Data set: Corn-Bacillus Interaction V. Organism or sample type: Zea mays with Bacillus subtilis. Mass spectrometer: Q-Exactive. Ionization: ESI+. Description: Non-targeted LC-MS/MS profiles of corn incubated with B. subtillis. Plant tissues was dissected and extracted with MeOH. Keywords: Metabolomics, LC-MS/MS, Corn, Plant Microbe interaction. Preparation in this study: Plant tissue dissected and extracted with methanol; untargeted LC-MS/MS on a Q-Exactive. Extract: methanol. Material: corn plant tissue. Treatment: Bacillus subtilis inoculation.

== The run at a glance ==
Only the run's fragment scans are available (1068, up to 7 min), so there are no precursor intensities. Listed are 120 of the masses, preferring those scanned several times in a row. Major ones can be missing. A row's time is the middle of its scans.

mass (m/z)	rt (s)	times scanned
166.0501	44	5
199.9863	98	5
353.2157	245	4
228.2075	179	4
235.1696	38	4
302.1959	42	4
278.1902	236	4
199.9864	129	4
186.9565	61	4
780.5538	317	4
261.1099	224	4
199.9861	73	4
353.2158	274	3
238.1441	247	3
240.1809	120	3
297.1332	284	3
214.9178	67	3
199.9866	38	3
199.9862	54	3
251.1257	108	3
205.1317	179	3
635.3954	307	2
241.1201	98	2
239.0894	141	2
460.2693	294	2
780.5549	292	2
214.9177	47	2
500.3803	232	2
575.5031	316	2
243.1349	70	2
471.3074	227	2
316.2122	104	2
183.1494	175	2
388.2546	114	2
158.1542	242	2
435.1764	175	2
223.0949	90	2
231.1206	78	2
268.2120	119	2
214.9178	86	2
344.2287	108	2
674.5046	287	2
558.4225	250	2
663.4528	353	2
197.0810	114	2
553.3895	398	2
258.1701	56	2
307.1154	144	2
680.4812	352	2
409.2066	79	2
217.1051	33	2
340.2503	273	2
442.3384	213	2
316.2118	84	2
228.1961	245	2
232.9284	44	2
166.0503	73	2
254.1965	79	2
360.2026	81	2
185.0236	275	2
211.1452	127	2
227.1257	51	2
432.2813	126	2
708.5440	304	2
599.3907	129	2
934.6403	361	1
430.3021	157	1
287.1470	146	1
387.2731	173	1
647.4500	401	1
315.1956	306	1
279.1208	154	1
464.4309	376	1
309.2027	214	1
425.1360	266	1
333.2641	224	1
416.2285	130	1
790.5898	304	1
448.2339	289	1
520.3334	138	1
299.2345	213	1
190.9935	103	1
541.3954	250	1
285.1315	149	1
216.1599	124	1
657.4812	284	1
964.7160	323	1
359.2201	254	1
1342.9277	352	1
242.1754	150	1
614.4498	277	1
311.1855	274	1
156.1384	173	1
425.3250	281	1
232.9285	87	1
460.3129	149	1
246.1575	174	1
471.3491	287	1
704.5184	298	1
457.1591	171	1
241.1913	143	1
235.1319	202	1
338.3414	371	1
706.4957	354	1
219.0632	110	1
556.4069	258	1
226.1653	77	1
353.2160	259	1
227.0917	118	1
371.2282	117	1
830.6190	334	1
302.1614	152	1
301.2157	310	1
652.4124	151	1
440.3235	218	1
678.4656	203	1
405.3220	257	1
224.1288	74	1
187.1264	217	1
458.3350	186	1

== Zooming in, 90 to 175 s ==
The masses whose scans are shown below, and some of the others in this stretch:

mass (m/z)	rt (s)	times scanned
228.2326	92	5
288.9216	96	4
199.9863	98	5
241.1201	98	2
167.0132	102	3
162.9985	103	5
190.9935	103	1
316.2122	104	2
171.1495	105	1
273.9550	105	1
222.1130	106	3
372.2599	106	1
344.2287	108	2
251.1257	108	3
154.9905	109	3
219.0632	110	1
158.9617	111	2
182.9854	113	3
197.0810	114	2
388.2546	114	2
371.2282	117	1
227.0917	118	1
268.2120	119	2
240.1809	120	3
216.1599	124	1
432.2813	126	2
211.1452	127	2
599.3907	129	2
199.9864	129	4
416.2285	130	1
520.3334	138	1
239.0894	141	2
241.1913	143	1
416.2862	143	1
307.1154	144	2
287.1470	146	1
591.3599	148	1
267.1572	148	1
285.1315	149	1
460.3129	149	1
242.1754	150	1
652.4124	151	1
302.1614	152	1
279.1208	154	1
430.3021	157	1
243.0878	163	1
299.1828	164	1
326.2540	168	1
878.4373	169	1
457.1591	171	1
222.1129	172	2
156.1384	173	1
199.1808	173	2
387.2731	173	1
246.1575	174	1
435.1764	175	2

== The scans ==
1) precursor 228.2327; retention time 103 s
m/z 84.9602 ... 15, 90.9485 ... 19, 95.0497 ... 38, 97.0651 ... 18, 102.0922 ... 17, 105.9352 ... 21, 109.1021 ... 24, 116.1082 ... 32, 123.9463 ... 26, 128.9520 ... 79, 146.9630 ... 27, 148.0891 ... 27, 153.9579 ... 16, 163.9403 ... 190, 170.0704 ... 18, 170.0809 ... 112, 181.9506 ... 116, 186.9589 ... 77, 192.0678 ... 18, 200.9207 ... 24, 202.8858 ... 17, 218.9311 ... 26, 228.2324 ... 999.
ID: Likely inorganic or metal-containing ion. Estimated probability 0.80.

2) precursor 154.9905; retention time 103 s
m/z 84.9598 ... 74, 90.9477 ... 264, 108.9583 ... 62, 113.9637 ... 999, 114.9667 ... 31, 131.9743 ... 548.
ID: Likely inorganic or metal-containing ion. Estimated probability 0.80.

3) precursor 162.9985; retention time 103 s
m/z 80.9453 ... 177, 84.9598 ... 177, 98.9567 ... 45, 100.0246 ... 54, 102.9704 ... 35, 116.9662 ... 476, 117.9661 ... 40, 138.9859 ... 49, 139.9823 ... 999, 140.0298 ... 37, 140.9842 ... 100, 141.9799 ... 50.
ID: Likely inorganic or metal-containing ion. Estimated probability 0.80.

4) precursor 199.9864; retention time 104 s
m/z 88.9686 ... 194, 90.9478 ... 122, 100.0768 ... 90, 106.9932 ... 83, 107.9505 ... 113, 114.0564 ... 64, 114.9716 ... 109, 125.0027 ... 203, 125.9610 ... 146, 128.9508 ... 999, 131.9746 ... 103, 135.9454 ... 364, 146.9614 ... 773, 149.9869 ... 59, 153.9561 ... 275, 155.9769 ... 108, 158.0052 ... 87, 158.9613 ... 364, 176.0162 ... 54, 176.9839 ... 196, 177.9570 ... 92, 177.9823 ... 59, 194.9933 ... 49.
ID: Likely inorganic or metal-containing ion. Estimated probability 0.80.

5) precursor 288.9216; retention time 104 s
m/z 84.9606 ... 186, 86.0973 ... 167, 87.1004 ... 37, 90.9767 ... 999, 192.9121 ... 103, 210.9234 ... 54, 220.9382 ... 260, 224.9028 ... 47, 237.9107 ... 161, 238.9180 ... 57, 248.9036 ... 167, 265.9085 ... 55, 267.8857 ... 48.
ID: Likely inorganic or metal-containing ion. Estimated probability 0.80.

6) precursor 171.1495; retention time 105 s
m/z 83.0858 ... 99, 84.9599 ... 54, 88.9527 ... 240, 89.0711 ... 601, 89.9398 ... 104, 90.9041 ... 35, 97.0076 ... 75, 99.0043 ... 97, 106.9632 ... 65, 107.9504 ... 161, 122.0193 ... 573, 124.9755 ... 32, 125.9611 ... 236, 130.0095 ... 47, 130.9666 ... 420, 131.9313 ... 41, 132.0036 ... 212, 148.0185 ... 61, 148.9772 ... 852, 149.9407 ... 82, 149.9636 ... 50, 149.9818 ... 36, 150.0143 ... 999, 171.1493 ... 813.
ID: Tentative composition C9H19N2O+. This spectrum alone may not be enough to confirm it. Some main peaks are unassigned, so the spectrum may be mixed.

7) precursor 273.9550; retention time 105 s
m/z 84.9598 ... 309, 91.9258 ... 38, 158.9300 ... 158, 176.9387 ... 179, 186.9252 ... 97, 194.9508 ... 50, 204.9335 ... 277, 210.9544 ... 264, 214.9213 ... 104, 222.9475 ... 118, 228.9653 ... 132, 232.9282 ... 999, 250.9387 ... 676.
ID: Likely inorganic or metal-containing ion. Estimated probability 0.80.

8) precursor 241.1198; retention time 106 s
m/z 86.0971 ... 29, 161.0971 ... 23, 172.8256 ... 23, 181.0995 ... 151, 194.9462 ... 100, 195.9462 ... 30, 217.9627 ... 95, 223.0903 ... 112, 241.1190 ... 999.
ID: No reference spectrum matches. No formula scored well. Mass differences fit C2H4O2 to 181.0995. By mass alone: 86.0971 C5H12N+.

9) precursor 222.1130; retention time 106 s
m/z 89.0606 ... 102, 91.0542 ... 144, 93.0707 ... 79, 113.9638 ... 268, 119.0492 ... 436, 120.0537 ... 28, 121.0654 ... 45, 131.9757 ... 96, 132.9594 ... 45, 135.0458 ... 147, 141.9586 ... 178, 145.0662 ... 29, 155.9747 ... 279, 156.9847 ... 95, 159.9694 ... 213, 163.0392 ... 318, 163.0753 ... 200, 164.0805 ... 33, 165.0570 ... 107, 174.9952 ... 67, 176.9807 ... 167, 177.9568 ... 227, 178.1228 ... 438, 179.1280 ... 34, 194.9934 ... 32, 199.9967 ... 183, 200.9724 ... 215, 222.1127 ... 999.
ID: The ion is C12H16NO3+.

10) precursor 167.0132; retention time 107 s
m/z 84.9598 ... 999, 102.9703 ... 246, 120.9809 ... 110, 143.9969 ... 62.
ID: Likely inorganic or metal-containing ion. Estimated probability 0.80.

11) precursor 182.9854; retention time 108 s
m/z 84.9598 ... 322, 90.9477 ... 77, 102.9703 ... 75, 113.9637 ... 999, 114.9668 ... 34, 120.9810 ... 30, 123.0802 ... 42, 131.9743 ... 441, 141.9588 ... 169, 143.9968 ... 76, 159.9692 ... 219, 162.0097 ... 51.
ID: Likely inorganic or metal-containing ion. Estimated probability 0.80.

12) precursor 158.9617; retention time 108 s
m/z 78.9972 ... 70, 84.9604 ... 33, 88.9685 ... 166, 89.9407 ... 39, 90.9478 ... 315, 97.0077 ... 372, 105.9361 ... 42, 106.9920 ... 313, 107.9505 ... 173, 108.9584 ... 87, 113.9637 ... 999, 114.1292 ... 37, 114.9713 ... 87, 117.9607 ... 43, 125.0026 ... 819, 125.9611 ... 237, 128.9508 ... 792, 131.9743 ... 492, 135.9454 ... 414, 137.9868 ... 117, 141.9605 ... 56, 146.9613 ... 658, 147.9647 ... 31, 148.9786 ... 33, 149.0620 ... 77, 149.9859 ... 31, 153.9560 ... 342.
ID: Likely salt cluster ion. Estimated probability 0.80.

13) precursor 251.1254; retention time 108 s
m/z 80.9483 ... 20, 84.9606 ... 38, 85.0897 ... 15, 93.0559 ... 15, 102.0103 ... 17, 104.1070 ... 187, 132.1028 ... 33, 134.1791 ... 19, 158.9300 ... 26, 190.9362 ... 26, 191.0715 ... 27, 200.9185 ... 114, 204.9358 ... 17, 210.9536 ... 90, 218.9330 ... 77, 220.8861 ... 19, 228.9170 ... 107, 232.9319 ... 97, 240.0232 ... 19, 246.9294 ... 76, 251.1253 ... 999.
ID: Tentative composition C12H20NaO4+. Another ion of the same compound would help confirm this.

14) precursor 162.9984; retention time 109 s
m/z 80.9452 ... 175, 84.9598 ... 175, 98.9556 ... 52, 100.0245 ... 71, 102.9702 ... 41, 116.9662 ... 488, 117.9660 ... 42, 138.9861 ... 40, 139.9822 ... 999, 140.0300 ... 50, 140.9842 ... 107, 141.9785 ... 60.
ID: Likely inorganic or metal-containing ion. Estimated probability 0.80.

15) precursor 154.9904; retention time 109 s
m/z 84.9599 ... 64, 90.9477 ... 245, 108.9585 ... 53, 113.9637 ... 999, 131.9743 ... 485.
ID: Likely inorganic or metal-containing ion. Estimated probability 0.80.

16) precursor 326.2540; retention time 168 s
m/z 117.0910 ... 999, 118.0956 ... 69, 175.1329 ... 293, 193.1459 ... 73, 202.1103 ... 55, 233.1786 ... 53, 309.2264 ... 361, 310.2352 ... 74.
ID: [M+NH4]+ of C15H32O6; a weak lead is PPG (5), CC(O)COC(C)COC(C)COC(C)COC(C)CO or something close to it. Estimated probability 0.56. Likely class: Organooxygen compounds.
Ranked candidates for C15H32O6 [M+NH4]+:
- 0.33 PPG (5), CC(O)COC(C)COC(C)COC(C)COC(C)CO
- 0.22 OCCCOCCCOCCCOCCCOCCCO
- 0.06 CC(O)COCC(C)OCC(C)OCC(C)OCC(C)O (in silico)
- 0.04 CC(O)COC(C)COCC(C)OCC(C)OCC(C)O
- 0.03 CC(O)COCC(C)OC(C)COCC(C)OC(C)CO
- 0.32 not listed
Fragment ions:
- 117.0910 = C6H13O2+
- 175.1329 = C9H19O3+
- 309.2264 = C15H33O6+ loss of NH3

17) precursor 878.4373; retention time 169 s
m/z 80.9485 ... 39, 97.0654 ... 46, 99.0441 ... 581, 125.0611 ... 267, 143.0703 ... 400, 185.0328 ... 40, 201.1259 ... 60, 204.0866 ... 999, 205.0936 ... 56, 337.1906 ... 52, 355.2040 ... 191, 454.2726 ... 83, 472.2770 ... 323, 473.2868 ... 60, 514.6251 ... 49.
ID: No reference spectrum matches. No formula scored well. By mass alone: 143.0703 C7H11O3+, 99.0441 C5H7O2+.

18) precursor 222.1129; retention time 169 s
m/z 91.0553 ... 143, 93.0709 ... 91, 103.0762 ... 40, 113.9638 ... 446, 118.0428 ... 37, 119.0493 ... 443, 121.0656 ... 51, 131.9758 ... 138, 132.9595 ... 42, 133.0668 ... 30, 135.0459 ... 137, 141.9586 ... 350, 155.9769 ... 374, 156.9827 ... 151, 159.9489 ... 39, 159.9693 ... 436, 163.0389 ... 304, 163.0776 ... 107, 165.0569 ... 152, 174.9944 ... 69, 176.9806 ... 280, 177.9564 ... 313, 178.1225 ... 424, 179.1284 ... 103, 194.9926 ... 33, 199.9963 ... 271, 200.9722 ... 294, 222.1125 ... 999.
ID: Tentative composition C12H16NO3+. Some main peaks are unassigned, so the spectrum may be mixed.

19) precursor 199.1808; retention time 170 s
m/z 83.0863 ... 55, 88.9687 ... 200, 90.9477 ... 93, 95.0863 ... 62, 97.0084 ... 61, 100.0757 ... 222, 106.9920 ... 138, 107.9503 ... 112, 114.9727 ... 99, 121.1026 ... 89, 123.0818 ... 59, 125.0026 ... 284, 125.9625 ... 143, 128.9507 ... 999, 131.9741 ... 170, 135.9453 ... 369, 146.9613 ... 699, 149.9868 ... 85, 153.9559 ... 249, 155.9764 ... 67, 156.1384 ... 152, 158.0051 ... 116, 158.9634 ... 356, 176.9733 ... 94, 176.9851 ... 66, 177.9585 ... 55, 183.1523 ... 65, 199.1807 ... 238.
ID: Tentative composition C11H23N2O+. This spectrum alone may not be enough to confirm it. Some main peaks are unassigned, so the spectrum may be mixed.

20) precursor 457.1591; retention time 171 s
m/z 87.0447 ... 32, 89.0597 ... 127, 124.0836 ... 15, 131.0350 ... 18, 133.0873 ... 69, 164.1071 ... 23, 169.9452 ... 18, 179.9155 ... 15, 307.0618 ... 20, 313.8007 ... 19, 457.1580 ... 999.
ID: C21H26N2NaO8+; most likely C21H26N2O8 as [M+Na]+. No structure assigned. Another ion of the same compound would help confirm this. Estimated probability 0.81.
Fragment ions:
- 87.0447 = C4H7O2+
- 89.0597 = C4H9O2+
- 131.0350 = C6H6NNaO+•
- 164.1071 = C10H14NO+
- 457.1580 = C21H26N2NaO8+ precursor

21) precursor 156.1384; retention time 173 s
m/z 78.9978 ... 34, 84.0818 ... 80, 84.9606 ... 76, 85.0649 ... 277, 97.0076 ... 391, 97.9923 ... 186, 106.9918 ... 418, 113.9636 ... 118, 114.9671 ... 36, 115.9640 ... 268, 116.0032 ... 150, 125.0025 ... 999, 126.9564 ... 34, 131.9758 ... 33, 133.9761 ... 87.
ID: Tentative composition C9H18NO+. May be an in-source fragment. Some main peaks are unassigned, so the spectrum may be mixed.

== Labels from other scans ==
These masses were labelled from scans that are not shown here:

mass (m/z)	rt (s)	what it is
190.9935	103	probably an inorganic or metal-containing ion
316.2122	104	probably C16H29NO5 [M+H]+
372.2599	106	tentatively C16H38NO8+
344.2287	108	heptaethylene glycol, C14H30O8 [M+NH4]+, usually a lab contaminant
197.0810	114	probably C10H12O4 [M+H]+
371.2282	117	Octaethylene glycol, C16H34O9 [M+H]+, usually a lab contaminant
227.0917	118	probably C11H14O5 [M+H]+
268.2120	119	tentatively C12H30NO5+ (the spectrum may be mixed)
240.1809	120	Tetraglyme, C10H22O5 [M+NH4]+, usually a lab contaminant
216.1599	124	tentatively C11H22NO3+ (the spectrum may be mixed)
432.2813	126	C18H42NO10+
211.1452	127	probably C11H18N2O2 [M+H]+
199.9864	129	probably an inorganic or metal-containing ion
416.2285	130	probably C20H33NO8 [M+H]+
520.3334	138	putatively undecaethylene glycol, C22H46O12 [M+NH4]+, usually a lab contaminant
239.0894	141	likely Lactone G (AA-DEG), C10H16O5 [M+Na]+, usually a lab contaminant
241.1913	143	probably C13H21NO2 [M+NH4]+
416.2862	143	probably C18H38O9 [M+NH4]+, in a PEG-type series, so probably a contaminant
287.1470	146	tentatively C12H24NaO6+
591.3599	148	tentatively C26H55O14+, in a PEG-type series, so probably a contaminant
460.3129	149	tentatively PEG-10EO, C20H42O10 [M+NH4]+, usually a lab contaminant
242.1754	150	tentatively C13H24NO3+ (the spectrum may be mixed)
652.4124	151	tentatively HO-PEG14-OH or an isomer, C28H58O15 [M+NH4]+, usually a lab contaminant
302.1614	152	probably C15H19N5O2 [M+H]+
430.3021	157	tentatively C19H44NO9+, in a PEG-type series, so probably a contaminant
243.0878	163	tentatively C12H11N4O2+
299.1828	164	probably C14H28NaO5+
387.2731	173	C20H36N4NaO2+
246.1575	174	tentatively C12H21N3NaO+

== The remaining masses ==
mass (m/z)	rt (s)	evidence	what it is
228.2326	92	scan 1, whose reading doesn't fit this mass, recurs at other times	unlabelled (perhaps background, or a peak's tail)
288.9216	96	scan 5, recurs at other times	probably an inorganic or metal-containing ion (perhaps background, or a peak's tail)
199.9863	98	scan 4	probably an inorganic or metal-containing ion
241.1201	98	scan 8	unlabelled
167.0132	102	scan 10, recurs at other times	probably an inorganic or metal-containing ion (perhaps background, or a peak's tail)
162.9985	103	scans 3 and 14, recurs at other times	probably an inorganic or metal-containing ion (perhaps background, or a peak's tail)
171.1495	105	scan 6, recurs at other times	tentatively C9H19N2O+ (the spectrum may be mixed) (perhaps background, or a peak's tail)
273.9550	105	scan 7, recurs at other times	probably an inorganic or metal-containing ion (perhaps background, or a peak's tail)
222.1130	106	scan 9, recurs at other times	probably C12H16NO3+ (perhaps background, or a peak's tail)
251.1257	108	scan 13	tentatively C12H20NaO4+
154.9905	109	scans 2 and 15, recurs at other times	probably an inorganic or metal-containing ion (perhaps background, or a peak's tail)
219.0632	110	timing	probably [M+Na]+ of the molecule that gives 197.0810 (C10H12O4)
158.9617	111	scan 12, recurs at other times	probably a salt cluster ion (perhaps background, or a peak's tail)
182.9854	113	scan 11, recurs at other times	probably an inorganic or metal-containing ion (perhaps background, or a peak's tail)
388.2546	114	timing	probably [M+NH4]+ of the molecule that gives 371.2282 (Octaethylene glycol), usually a lab contaminant
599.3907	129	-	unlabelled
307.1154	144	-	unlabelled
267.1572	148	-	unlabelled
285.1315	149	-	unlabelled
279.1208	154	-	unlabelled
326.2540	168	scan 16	tentatively PPG (5) or an isomer, C15H32O6 [M+NH4]+, usually a lab contaminant
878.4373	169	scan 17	unlabelled
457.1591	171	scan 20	probably C21H26N2O8 [M+Na]+
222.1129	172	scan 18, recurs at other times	tentatively C12H16NO3+ (the spectrum may be mixed) (perhaps background, or a peak's tail)
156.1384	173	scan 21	tentatively C9H18NO+ (the spectrum may be mixed)
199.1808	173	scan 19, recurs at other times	tentatively C11H23N2O+ (the spectrum may be mixed) (perhaps background, or a peak's tail)
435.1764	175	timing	probably [M+H]+ of the molecule that gives 457.1591 (C21H26N2O8)

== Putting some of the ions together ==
- At 114 s, 2 masses probably come from one molecule, C10H12O4: 197.0810 [M+H]+ and 219.0632 [M+Na]+.
- At 117 s, 2 masses probably come from one molecule, Octaethylene glycol (C16H34O9), usually a lab contaminant: 371.2282 [M+H]+ and 388.2546 [M+NH4]+.
- At 171 s, 2 masses probably come from one molecule, C21H26N2O8: 457.1591 [M+Na]+ and 435.1764 [M+H]+.